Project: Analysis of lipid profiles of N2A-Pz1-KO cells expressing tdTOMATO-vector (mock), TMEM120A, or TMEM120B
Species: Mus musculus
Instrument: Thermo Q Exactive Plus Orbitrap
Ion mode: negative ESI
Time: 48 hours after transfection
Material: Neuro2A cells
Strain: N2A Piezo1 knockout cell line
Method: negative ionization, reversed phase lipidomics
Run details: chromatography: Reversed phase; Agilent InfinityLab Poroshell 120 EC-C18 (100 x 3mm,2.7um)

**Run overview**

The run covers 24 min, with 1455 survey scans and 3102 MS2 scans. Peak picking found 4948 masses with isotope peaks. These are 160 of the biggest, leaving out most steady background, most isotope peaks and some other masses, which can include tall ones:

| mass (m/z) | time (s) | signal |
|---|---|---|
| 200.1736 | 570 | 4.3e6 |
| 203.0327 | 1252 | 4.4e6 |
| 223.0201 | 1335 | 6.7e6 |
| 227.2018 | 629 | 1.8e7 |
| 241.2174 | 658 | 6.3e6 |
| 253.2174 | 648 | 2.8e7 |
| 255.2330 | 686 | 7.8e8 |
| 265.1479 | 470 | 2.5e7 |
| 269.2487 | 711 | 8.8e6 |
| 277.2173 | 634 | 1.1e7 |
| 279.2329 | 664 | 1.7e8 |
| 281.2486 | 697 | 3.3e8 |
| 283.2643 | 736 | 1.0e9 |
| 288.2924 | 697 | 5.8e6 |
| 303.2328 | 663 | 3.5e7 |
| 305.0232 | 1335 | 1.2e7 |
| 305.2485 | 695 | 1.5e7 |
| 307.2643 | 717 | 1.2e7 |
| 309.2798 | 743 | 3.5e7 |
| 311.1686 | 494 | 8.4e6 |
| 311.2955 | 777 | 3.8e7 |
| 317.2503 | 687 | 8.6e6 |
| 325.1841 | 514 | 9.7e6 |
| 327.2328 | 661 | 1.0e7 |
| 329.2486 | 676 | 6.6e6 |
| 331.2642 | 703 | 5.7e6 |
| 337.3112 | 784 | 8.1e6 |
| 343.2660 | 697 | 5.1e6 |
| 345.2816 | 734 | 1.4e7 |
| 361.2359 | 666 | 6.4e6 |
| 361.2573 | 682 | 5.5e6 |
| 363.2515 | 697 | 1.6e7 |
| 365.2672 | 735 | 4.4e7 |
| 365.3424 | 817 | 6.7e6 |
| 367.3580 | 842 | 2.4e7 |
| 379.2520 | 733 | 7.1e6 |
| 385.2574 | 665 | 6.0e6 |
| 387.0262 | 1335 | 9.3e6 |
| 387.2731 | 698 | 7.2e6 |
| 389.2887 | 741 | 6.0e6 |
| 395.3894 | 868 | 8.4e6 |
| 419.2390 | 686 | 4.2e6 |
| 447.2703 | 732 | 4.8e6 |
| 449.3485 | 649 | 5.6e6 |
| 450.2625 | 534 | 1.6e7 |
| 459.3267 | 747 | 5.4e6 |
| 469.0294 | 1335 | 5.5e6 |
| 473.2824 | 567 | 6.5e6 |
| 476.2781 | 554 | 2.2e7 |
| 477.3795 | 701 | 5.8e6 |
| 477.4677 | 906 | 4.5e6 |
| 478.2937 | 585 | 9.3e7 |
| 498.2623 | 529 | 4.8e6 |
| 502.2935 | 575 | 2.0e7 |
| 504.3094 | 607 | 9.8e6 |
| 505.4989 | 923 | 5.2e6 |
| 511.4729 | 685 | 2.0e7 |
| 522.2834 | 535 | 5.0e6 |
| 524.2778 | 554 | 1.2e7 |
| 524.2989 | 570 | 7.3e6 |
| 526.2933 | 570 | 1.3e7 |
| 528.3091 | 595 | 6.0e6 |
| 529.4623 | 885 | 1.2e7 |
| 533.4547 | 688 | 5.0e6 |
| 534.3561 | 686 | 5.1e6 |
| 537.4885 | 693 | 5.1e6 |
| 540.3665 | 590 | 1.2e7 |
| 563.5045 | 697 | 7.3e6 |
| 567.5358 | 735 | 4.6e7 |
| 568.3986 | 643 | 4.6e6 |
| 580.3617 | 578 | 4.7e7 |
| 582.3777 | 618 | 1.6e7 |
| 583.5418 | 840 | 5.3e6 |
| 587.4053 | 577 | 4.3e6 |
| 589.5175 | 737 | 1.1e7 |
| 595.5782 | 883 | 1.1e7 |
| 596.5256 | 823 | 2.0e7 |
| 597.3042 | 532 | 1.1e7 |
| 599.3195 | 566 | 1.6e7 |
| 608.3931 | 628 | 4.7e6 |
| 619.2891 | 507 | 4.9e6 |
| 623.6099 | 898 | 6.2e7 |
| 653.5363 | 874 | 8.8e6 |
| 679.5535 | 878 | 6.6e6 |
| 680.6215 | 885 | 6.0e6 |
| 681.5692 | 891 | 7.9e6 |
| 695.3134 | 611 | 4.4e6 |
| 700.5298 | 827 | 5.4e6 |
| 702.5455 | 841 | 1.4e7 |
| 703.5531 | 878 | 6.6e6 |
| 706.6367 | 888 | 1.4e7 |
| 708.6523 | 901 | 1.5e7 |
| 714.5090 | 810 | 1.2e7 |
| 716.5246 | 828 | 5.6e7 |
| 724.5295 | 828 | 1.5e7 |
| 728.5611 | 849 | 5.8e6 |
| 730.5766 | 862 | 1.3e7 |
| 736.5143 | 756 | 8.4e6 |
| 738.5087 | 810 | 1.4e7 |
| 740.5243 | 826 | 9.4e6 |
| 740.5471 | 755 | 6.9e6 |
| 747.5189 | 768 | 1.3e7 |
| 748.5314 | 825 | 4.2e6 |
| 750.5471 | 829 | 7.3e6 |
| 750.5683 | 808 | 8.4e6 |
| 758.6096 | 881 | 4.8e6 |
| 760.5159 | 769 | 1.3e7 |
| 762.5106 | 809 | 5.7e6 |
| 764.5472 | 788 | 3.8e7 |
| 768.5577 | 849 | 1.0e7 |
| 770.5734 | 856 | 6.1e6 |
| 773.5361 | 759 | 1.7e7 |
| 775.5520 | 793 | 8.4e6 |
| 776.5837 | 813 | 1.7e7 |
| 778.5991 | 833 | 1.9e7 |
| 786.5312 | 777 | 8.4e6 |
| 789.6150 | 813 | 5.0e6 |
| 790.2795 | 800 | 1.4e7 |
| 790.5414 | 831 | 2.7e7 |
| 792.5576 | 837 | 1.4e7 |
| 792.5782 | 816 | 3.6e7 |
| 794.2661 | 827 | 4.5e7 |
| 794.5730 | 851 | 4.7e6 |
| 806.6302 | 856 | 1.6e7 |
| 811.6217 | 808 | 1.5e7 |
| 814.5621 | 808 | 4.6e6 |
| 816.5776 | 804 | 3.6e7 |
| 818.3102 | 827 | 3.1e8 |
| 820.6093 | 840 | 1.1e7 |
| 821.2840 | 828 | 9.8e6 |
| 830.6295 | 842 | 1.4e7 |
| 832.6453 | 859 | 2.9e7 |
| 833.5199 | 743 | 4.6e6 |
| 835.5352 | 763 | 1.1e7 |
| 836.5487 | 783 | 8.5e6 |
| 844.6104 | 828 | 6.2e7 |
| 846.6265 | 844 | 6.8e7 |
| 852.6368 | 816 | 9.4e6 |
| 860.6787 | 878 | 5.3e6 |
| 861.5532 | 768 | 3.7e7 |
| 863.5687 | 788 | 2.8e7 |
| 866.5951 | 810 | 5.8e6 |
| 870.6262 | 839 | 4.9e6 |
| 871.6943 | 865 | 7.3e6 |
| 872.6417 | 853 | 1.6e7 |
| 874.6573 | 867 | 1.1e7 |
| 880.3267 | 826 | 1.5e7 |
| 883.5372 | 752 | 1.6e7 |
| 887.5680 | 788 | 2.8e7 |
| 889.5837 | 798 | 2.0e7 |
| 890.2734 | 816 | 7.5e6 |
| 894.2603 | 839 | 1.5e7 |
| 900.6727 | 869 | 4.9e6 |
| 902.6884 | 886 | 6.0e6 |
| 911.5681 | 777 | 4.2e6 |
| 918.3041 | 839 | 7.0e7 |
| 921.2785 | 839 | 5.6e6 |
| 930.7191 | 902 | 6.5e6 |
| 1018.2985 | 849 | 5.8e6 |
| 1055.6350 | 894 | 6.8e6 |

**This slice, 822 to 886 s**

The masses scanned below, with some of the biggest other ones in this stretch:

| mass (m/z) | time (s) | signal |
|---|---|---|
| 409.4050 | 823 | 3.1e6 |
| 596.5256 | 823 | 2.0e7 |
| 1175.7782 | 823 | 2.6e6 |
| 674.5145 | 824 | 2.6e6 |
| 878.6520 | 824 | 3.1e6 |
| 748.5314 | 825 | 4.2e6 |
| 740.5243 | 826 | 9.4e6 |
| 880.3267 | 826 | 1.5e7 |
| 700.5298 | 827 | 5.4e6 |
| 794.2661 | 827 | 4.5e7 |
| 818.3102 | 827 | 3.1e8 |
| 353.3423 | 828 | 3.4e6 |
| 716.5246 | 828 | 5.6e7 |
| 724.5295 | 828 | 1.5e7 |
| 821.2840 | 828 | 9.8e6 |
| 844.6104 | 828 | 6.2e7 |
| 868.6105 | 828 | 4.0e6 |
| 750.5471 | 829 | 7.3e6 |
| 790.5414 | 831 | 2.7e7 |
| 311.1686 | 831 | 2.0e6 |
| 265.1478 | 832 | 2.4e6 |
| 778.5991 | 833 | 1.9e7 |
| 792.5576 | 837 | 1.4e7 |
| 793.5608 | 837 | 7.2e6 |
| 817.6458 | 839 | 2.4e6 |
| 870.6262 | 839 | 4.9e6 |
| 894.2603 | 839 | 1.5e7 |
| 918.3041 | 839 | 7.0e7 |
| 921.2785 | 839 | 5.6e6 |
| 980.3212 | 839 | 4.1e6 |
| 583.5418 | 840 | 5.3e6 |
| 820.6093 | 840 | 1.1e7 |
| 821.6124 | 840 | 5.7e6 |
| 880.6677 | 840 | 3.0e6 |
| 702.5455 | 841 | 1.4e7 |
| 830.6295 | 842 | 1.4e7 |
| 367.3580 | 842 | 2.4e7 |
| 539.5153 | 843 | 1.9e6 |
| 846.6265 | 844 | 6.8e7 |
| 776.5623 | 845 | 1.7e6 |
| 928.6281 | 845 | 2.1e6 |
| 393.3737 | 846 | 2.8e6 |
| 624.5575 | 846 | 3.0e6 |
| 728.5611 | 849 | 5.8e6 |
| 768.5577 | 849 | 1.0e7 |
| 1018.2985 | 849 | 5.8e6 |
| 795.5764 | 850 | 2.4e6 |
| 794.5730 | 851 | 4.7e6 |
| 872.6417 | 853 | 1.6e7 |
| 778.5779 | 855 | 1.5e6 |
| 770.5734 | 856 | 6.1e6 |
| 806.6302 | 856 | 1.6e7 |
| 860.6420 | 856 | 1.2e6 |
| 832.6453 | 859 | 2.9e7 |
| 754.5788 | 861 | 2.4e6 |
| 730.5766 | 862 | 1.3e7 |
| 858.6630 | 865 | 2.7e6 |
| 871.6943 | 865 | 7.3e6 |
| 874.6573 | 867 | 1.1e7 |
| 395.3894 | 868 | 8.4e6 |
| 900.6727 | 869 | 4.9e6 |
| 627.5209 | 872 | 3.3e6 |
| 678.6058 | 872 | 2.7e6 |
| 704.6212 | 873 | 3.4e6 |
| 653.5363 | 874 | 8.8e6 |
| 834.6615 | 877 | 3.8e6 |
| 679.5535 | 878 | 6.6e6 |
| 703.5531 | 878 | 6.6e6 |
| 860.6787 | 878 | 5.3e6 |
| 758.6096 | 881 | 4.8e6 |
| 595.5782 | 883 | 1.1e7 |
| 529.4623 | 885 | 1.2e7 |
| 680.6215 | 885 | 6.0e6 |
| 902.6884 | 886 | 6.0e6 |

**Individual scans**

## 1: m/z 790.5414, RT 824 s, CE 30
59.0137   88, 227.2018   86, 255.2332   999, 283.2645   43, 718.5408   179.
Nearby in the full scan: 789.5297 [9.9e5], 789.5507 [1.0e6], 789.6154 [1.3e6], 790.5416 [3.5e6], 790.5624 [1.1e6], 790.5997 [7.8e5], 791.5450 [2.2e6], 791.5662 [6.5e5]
C45H77NO8P-; most likely C45H78NO8P as [M-H]-. No structure assigned.
Peak assignments: 59.0137: C2H3O2- | 227.2018: C14H27O2- | 255.2332: C16H31O2- | 283.2645: C18H35O2-
Candidates for C45H78NO8P [M-H]-, with the chance of each: PE-NMe2(22:6(4Z,7Z,10Z,13Z,16Z,19Z)/16:0), CCC=CCC=CCC=CCC=CCC=CCC=CCCC(=O)OCC(COP(=O)(O)OCCN(C)C)OC(=O)CCCCCCCCCCCCCCC (18%) | PE-NMe2(16:0/22:6(4Z,7Z,10Z,13Z,16Z,19Z)), CCC=CCC=CCC=CCC=CCC=CCC=CCCC(=O)OC(COC(=O)CCCCCCCCCCCCCCC)COP(=O)(O)OCCN(C)C (13%) | PE-NMe2(20:5(5Z,8Z,11Z,14Z,17Z)/18:1(9Z)), CCC=CCC=CCC=CCC=CCC=CCCCC(=O)OCC(COP(=O)(O)OCCN(C)C)OC(=O)CCCCCCCC=CCCCCCCCC (6%) | PE-NMe2(18:1(11Z)/20:5(5Z,8Z,11Z,14Z,17Z)), CCC=CCC=CCC=CCC=CCC=CCCCC(=O)OC(COC(=O)CCCCCCCCCC=CCCCCCC)COP(=O)(O)OCCN(C)C (4%) | not listed (59%)

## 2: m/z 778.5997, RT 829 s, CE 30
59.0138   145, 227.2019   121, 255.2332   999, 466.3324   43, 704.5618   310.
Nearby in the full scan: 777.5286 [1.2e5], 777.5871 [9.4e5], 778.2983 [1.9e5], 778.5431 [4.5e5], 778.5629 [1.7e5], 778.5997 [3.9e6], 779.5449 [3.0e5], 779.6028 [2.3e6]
Composition C42H85NO9P-; not identified further.
Peak assignments: 59.0138: C2H3O2- | 227.2019: C14H27O2- | 255.2332: C16H31O2- | 466.3324: C23H49NO6P- | 704.5618: C39H79NO7P- (C3H6O2 lost)

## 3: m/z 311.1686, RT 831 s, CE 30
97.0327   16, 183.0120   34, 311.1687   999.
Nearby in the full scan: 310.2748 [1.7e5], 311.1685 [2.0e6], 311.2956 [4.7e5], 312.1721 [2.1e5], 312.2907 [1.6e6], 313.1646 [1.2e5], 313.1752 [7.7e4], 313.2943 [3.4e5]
Tentatively 4-undecan-3-ylbenzenesulfonic acid, CCCCCCCCC(CC)c1ccc(S(=O)(=O)O)cc1 or a related isomer (C17H28O3S, [M-H]-). Class: Benzene and substituted derivatives.
Peak assignments: 183.0120: C8H7O3S- (C9H20 lost) | 311.1687: C17H27O3S- (precursor)
Candidates for C17H28O3S [M-H]-, with the chance of each: 4-undecan-3-ylbenzenesulfonic acid, CCCCCCCCC(CC)c1ccc(S(=O)(=O)O)cc1 (7%) | 4-undecan-2-ylbenzenesulfonic acid, CCCCCCCCCC(C)c1ccc(S(=O)(=O)O)cc1 (6%) | C11-LAS, CCCCCCC(CCCC)c1ccc(S(=O)(=O)O)cc1 (3%) | not listed (84%)

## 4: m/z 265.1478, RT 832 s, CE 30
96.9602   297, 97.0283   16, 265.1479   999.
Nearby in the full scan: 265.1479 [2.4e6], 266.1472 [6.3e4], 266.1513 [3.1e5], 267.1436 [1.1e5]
[M-H]- of C12H26O4S; probably Dodecyl sulfate, CCCCCCCCCCCCOS(=O)(=O)O or a near isomer.
Peak assignments: 96.9602: HO4S- (C12H24 lost) | 265.1479: C12H25O4S- (precursor)

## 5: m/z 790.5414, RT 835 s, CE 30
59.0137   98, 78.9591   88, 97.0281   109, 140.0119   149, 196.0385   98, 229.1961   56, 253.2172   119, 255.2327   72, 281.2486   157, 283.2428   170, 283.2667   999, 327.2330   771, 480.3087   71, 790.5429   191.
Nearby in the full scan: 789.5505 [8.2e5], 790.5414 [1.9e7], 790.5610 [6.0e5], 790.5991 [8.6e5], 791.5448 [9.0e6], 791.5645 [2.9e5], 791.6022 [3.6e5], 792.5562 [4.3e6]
Fragments are those of a phosphatidylethanolamine. Mass fits PE 18:0_22:6, C45H78NO8P, as [M-H]-.
Peak assignments: 59.0137: C2H3O2- | 78.9591: O3P- | 140.0119: C2H7NO4P- | 196.0385: C5H11NO5P- | 229.1961: C17H25- | 253.2172: C16H29O2- | 255.2327: C16H31O2- | 281.2486: C18H33O2- | 283.2428: C21H31- | 790.5429: C45H77NO8P- (precursor)

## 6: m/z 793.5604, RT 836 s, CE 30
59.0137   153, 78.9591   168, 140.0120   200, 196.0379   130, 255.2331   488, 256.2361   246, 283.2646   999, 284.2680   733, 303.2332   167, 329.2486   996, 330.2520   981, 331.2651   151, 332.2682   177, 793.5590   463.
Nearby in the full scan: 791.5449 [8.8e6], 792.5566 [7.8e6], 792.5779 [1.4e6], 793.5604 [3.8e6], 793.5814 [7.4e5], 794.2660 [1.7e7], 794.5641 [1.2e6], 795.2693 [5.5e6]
Probably PE 40:5, C45H80NO8P, as [M-H]-. What was isolated is the M+1 isotope of that ion.

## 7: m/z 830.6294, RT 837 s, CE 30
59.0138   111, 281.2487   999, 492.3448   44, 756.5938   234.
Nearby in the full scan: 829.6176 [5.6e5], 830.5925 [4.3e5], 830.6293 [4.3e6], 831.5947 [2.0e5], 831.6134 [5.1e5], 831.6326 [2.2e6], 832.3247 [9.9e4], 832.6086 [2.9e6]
C46H89NO9P-; most likely C44H86NO7P as [M+CH3COO]-. No structure assigned. Class: Glycerophospholipids.
Peak assignments: 59.0138: C2H3O2- | 281.2487: C18H33O2- | 492.3448: C25H51NO6P- | 756.5938: C43H83NO7P- (C3H6O2 lost)

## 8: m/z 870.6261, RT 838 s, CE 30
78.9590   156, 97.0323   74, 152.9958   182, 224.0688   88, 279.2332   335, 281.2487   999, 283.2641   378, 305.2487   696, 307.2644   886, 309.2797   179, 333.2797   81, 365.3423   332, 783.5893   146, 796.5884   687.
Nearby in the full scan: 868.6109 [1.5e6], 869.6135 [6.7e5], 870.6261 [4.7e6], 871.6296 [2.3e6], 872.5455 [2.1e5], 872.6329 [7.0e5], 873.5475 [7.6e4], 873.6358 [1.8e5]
C48H89NO10P-; most likely C46H86NO8P as [M+CH3COO]-. No structure assigned.
Peak assignments: 78.9590: O3P- | 152.9958: C3H6O5P- | 224.0688: C7H15NO5P- | 279.2332: C18H31O2- | 281.2487: C18H33O2- | 283.2641: C18H35O2- | 305.2487: C20H33O2- | 307.2644: C20H35O2- | 309.2797: C20H37O2- | 333.2797: C22H37O2- | 365.3423: C24H45O2- | 783.5893: C45H84O8P- (C3H5NO2 lost) | 796.5884: C45H83NO8P- (C3H6O2 lost)

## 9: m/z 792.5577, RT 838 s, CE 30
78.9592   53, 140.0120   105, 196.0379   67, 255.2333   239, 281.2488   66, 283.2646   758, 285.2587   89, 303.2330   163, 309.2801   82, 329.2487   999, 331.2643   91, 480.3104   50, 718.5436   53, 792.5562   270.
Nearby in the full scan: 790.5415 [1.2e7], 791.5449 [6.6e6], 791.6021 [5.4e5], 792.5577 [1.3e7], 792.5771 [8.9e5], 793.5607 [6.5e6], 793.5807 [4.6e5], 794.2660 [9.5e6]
The fragments point to phosphatidylethanolamine: PE 18:0_22:5, C45H80NO8P, [M-H]-.
Peak assignments: 78.9592: O3P- | 140.0120: C2H7NO4P- | 196.0379: C5H11NO5P- | 255.2333: C16H31O2- | 281.2488: C18H33O2- | 283.2646: C18H35O2- | 285.2587: C21H33- | 303.2330: C20H31O2- | 309.2801: C20H37O2- | 329.2487: C22H33O2- | 331.2643: C22H35O2- | 480.3104: C23H47NO7P- | 792.5562: C45H79NO8P- (precursor)

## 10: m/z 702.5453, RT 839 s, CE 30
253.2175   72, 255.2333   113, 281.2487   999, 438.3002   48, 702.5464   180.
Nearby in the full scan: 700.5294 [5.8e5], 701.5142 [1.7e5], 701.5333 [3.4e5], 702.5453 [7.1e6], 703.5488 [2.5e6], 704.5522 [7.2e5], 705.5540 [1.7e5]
C39H77NO7P-; most likely C39H78NO7P as [M-H]-. No structure assigned.
Peak assignments: 253.2175: C16H29O2- | 255.2333: C16H31O2- | 281.2487: C18H33O2- | 438.3002: C21H45NO6P- | 702.5464: C39H77NO7P- (precursor)

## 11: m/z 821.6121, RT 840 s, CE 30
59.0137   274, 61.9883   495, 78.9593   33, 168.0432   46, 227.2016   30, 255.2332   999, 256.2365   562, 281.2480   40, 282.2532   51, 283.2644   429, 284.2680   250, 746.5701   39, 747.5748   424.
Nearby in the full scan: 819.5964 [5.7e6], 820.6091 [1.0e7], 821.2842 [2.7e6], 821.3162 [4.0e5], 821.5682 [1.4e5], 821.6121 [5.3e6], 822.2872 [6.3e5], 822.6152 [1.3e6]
Composition C44H87NO10P-; not identified further. What was isolated is the M+1 isotope of that ion.

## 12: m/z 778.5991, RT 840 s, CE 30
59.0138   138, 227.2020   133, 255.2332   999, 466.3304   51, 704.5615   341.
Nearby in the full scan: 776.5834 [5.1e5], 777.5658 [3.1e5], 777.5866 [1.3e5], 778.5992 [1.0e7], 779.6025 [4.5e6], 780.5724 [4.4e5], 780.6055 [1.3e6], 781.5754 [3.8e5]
C42H85NO9P-; most likely C40H82NO7P as [M+CH3COO]-. No structure assigned.
Peak assignments: 59.0138: C2H3O2- | 227.2020: C14H27O2- | 255.2332: C16H31O2- | 466.3304: C23H49NO6P- | 704.5615: C39H79NO7P- (C3H6O2 lost)

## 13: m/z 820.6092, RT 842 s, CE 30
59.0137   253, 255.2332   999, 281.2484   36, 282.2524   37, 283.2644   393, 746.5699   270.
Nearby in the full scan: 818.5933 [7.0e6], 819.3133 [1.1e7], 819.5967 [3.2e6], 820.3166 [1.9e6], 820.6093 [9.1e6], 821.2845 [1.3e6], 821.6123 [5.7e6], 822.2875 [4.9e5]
PC 16:0_18:0, C42H84NO8P, [M+CH3COO]-; phosphatidylcholine by its class-specific fragments.
Peak assignments: 59.0137: C2H3O2- | 255.2332: C16H31O2- | 283.2644: C18H35O2- | 746.5699: C41H81NO8P- (C3H6O2 lost)

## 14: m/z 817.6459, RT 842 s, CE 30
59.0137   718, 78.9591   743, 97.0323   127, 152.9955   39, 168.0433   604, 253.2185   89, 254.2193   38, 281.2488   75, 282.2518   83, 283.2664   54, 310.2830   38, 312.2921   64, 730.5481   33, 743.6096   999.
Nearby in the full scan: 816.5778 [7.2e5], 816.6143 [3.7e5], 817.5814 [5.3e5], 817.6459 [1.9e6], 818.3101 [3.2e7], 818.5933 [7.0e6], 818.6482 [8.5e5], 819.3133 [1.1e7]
C45H90N2O8P-; most likely C43H87N2O6P as [M+CH3COO]-. No structure assigned. Class: Sphingolipids.
Peak assignments: 59.0137: C2H3O2- | 78.9591: O3P- | 168.0433: C4H11NO4P- | 253.2185: C16H29O2- | 281.2488: C18H33O2- | 283.2664: C18H35O2- | 312.2921: C19H38NO2- | 743.6096: C42H84N2O6P- (C3H6O2 lost)

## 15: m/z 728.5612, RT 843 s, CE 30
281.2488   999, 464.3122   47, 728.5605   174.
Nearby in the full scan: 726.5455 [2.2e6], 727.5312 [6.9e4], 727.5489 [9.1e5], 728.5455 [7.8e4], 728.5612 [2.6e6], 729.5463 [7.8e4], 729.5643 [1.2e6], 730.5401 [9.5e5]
C41H79NO7P-; most likely C41H80NO7P as [M-H]-. No structure assigned. Class: Glycerophospholipids.
Peak assignments: 281.2488: C18H33O2- | 464.3122: C23H47NO6P- | 728.5605: C41H79NO7P- (precursor)

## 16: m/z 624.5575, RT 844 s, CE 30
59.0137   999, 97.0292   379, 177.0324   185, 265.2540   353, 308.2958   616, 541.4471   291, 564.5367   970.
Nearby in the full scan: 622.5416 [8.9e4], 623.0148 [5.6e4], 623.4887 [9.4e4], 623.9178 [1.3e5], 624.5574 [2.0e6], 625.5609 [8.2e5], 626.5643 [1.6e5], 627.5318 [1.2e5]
C38H74NO5-; most likely C36H71NO3 as [M+CH3COO]-. No structure assigned.
Peak assignments: 59.0137: C2H3O2- | 97.0292: C5H5O2- | 265.2540: C18H33O- | 308.2958: C20H38NO- | 564.5367: C36H70NO3- (C2H4O2 lost)

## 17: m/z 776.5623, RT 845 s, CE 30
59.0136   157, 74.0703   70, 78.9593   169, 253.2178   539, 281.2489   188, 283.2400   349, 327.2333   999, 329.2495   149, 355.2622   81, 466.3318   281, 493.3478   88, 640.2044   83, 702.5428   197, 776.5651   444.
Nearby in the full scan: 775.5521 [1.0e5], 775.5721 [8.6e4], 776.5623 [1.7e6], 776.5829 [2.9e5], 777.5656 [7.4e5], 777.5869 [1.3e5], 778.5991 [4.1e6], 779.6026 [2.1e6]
Tentatively the lipid PE O-40:6 (C45H80NO7P, [M-H]-).
Peak assignments: 59.0136: C2H3O2- | 78.9593: O3P- | 253.2178: C16H29O2- | 281.2489: C18H33O2- | 327.2333: C22H31O2- | 329.2495: C22H33O2- | 493.3478: C29H50O4P- | 776.5651: C45H79NO7P- (precursor)

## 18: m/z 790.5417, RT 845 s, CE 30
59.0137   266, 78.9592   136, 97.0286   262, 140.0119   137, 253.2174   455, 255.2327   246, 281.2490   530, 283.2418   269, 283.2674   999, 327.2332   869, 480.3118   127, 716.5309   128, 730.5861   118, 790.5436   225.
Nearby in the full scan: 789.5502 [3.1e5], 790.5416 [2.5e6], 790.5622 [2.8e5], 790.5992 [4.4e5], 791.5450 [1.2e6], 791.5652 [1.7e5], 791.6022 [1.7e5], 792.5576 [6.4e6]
Tentative composition C45H77NO8P-.
Peak assignments: 59.0137: C2H3O2- | 78.9592: O3P- | 97.0286: C5H5O2- | 140.0119: C2H7NO4P- | 253.2174: C16H29O2- | 255.2327: C16H31O2- | 281.2490: C18H33O2- | 283.2418: C21H31- | 327.2332: C22H31O2- | 790.5436: C45H77NO8P- (precursor)

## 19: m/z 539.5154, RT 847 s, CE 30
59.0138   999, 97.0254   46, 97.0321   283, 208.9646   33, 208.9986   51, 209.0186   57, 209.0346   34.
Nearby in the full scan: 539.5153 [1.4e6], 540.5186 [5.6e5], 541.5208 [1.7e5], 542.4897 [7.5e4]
Low-mass fragments fit 59.0138 C2H3O2-. Formula candidates: C33H67N2O3- 0.23. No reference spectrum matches.

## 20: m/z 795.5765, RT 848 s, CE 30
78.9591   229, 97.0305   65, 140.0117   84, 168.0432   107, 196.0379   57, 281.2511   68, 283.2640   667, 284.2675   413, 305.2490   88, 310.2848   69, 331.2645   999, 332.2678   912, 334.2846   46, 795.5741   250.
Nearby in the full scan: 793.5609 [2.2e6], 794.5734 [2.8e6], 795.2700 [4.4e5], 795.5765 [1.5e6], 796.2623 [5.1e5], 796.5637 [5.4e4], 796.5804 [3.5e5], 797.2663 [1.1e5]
Lipid PE 40:4 (C45H82NO8P, [M-H]-); chains and positions are not fixed. What was isolated is the M+1 isotope of that ion.

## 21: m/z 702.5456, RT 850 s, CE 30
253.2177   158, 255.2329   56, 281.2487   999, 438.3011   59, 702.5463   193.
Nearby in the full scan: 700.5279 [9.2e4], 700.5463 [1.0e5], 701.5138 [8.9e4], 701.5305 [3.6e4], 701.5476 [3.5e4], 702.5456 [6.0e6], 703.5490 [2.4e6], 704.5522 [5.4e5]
C39H77NO7P-; most likely C39H78NO7P as [M-H]-. No structure assigned. Class: Glycerophospholipids.
Peak assignments: 253.2177: C16H29O2- | 255.2329: C16H31O2- | 281.2487: C18H33O2- | 438.3011: C21H45NO6P- | 702.5463: C39H77NO7P- (precursor)

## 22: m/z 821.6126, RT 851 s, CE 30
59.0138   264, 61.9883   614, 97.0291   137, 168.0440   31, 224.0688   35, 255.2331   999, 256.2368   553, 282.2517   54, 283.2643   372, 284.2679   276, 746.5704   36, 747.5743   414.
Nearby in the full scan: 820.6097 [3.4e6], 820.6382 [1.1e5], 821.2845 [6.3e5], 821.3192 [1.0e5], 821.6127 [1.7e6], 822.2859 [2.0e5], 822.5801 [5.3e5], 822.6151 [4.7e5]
Composition C44H87NO10P-; not identified further. What was isolated is the M+1 isotope of that ion.

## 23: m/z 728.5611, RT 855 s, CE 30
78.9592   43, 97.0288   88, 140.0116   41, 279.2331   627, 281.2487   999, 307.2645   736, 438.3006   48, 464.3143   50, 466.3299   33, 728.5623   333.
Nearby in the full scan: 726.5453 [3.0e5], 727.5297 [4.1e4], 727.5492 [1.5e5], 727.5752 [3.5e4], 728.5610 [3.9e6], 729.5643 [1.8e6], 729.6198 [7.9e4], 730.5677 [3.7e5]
C41H79NO7P-; most likely C41H80NO7P as [M-H]-. No structure assigned. Class: Glycerophospholipids.
Peak assignments: 78.9592: O3P- | 97.0288: C5H5O2- | 140.0116: C2H7NO4P- | 279.2331: C18H31O2- | 281.2487: C18H33O2- | 307.2645: C20H35O2- | 438.3006: C21H45NO6P- | 464.3143: C23H47NO6P- | 728.5623: C41H79NO7P- (precursor)

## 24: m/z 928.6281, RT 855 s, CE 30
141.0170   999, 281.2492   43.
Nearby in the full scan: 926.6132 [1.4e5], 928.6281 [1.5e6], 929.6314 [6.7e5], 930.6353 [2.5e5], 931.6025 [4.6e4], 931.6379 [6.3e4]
Tentative composition C48H92NNaO12P-. This ion alone may not settle the call.
Peak assignments: 141.0170: C4H6NaO4- | 281.2492: C18H33O2-

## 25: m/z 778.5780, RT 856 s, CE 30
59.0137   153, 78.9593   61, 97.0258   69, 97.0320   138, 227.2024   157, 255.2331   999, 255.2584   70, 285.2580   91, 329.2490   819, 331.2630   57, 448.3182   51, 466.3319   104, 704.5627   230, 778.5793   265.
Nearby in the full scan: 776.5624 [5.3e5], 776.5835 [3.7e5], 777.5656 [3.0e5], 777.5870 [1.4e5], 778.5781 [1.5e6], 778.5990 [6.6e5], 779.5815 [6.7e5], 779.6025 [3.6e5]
C45H81NO7P-; most likely C45H82NO7P as [M-H]-. No structure assigned.
Peak assignments: 59.0137: C2H3O2- | 78.9593: O3P- | 227.2024: C14H27O2- | 255.2331: C16H31O2- | 285.2580: C21H33- | 329.2490: C22H33O2- | 331.2630: C22H35O2- | 448.3182: C23H47NO5P- | 466.3319: C23H49NO6P- | 778.5793: C45H81NO7P- (precursor)

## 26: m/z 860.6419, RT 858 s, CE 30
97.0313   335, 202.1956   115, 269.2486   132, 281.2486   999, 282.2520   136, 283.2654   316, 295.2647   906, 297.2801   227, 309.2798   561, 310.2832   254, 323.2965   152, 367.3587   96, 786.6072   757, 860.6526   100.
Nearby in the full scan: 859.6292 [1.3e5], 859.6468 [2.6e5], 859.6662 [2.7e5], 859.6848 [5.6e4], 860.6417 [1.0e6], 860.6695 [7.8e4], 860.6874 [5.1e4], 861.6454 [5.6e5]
phosphatidylcholine; PC 37:1; C45H88NO8P; [M+CH3COO]-. Only the total of carbons and double bonds is known.
Peak assignments: 269.2486: C17H33O2- | 281.2486: C18H33O2- | 283.2654: C18H35O2- | 295.2647: C19H35O2- | 297.2801: C19H37O2- | 309.2798: C20H37O2- | 323.2965: C21H39O2- | 367.3587: C24H47O2-

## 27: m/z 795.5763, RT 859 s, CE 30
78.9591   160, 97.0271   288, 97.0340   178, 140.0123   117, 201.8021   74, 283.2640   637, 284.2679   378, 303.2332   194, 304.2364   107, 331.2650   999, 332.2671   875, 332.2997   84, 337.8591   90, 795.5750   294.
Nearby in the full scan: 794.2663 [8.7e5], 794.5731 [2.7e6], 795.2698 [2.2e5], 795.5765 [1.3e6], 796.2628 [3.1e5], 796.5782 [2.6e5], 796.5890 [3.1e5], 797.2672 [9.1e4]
Lipid PE 40:4 (C45H82NO8P, [M-H]-); chains and positions are not fixed. What was isolated is the M+1 isotope of that ion.

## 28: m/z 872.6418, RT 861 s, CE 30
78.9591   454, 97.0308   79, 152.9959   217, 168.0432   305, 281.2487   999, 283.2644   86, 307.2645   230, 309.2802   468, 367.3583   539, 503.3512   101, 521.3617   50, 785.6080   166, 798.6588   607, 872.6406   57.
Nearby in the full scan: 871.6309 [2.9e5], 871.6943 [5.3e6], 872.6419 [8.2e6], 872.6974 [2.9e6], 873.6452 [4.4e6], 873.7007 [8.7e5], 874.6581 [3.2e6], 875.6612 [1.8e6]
phosphatidylserine; PS 18:1_24:0; C48H92NO10P; [M-H]-.
Peak assignments: 78.9591: O3P- | 152.9959: C3H6O5P- | 168.0432: C4H11NO4P- | 281.2487: C18H33O2- | 283.2644: C18H35O2- | 307.2645: C20H35O2- | 309.2802: C20H37O2- | 367.3583: C24H47O2- | 503.3512: C27H52O6P- | 521.3617: C27H54O7P- | 785.6080: C45H86O8P- (C3H5NO2 lost) | 872.6406: C48H91NO10P- (precursor)

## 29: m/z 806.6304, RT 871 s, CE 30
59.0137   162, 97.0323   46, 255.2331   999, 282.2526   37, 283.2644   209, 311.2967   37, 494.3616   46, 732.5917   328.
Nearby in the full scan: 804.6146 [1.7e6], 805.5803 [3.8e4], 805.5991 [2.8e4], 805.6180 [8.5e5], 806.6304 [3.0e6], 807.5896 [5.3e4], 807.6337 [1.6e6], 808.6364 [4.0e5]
C44H89NO9P-; most likely C42H86NO7P as [M+CH3COO]-. No structure assigned. Class: Glycerophospholipids.
Peak assignments: 59.0137: C2H3O2- | 255.2331: C16H31O2- | 283.2644: C18H35O2- | 494.3616: C25H53NO6P- | 732.5917: C41H83NO7P- (C3H6O2 lost)

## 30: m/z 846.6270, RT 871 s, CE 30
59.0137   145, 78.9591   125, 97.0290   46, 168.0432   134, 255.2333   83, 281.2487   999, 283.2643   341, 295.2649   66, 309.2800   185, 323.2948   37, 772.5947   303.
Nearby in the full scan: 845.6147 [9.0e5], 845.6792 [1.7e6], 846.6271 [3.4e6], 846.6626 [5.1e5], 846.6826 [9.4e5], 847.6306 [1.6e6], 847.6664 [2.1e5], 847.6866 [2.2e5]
C46H89NO10P-; most likely C44H86NO8P as [M+CH3COO]-. No structure assigned.
Peak assignments: 59.0137: C2H3O2- | 78.9591: O3P- | 97.0290: C5H5O2- | 168.0432: C4H11NO4P- | 255.2333: C16H31O2- | 281.2487: C18H33O2- | 283.2643: C18H35O2- | 295.2649: C19H35O2- | 309.2800: C20H37O2-

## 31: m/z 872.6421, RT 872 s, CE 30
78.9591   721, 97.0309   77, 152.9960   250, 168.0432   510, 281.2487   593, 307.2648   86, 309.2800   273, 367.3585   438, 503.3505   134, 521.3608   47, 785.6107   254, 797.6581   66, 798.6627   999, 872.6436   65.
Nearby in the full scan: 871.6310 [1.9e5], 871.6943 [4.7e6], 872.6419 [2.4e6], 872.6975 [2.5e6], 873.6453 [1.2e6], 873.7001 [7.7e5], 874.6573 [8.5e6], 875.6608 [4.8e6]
Composition C48H91NO10P-; not identified further. Class: Glycerophospholipids. The spectrum may be mixed.
Peak assignments: 78.9591: O3P- | 152.9960: C3H6O5P- | 168.0432: C4H11NO4P- | 281.2487: C18H33O2- | 307.2648: C20H35O2- | 309.2800: C20H37O2- | 367.3585: C24H47O2- | 503.3505: C27H52O6P- | 521.3608: C27H54O7P- | 872.6436: C48H91NO10P- (precursor)

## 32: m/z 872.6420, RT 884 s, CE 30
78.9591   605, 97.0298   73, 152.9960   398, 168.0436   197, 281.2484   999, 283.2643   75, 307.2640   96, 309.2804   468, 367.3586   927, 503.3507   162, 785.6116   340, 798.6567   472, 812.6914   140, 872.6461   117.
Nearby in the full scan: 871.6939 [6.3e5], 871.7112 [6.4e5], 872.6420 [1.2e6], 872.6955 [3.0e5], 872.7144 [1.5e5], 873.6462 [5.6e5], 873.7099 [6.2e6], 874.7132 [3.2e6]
Level 3: PS 18:1_24:0 | C48H92NO10P | [M-H]-.
Peak assignments: 78.9591: O3P- | 97.0298: C5H5O2- | 152.9960: C3H6O5P- | 168.0436: C4H11NO4P- | 281.2484: C18H33O2- | 283.2643: C18H35O2- | 307.2640: C20H35O2- | 309.2804: C20H37O2- | 367.3586: C24H47O2- | 503.3507: C27H52O6P- | 872.6461: C48H91NO10P- (precursor)

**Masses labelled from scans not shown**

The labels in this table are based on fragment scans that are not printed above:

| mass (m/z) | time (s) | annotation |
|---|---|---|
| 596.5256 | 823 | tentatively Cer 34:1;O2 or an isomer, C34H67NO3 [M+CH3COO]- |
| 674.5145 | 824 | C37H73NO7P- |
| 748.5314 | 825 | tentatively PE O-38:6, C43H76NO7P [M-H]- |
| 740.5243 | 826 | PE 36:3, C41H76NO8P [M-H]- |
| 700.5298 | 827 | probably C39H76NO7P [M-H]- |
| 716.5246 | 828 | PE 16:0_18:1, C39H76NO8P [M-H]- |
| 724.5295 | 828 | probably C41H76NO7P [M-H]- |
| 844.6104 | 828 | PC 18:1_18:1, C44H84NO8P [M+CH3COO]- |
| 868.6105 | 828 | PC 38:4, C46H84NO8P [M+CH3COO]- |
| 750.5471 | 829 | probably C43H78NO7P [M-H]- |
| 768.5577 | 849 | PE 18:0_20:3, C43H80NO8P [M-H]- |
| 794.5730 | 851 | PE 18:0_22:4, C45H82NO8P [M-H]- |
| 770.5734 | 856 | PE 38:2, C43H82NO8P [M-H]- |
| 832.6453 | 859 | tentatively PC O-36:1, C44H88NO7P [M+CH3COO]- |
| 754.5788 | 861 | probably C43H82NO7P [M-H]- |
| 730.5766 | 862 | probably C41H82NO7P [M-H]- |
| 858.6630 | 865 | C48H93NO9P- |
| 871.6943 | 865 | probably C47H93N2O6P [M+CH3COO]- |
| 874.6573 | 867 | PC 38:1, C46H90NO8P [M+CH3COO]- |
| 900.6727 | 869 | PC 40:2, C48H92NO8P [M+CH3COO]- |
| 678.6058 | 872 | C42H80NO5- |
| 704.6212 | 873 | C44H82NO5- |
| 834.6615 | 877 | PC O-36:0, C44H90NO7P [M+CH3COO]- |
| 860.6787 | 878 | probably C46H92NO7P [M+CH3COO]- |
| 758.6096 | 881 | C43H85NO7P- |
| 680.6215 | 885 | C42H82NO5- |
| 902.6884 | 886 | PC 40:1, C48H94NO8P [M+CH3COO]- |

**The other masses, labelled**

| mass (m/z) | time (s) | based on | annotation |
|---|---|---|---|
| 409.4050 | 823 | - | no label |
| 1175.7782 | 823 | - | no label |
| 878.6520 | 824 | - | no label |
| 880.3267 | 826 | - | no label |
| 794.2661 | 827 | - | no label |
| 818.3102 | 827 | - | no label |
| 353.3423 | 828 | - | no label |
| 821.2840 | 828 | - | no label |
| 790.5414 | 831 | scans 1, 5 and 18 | PE 18:0_22:6, C45H78NO8P [M-H]- |
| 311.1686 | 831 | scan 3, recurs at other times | tentatively 4-undecan-3-ylbenzenesulfonic acid or an isomer, C17H28O3S [M-H]-, usually a lab contaminant (perhaps background, or a peak's tail) |
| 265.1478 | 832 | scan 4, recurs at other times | likely Dodecyl sulfate or an isomer, C12H26O4S [M-H]-, usually a lab contaminant (perhaps background, or a peak's tail) |
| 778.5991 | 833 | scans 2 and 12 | probably C40H82NO7P [M+CH3COO]- |
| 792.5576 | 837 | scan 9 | PE 18:0_22:5, C45H80NO8P [M-H]- |
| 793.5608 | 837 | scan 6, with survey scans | probably an isotope peak of 792.5576 |
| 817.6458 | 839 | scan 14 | probably C43H87N2O6P [M+CH3COO]- |
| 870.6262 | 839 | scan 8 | probably C46H86NO8P [M+CH3COO]- |
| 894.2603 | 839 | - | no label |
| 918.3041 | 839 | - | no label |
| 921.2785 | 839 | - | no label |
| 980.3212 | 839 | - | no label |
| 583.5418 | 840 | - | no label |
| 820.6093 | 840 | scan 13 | PC 16:0_18:0, C42H84NO8P [M+CH3COO]- |
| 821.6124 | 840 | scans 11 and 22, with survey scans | probably an isotope peak of 820.6093 |
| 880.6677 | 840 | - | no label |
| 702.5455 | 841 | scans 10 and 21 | probably C39H78NO7P [M-H]- |
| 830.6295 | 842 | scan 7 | probably C44H86NO7P [M+CH3COO]- |
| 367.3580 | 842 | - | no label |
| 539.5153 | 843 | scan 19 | no label |
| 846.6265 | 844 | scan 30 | probably C44H86NO8P [M+CH3COO]- |
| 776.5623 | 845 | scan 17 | tentatively PE O-40:6, C45H80NO7P [M-H]- |
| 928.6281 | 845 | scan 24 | tentatively C48H92NNaO12P- |
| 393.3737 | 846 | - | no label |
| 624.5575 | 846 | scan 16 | probably C36H71NO3 [M+CH3COO]- |
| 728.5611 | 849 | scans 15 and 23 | probably C41H80NO7P [M-H]- |
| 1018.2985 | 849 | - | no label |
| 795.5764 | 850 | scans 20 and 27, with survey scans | probably an isotope peak of 794.5730 |
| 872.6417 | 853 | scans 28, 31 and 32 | PS 18:1_24:0, C48H92NO10P [M-H]- |
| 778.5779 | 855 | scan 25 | probably C45H82NO7P [M-H]- |
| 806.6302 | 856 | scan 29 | probably C42H86NO7P [M+CH3COO]- |
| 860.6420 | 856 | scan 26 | PC 37:1, C45H88NO8P [M+CH3COO]- |
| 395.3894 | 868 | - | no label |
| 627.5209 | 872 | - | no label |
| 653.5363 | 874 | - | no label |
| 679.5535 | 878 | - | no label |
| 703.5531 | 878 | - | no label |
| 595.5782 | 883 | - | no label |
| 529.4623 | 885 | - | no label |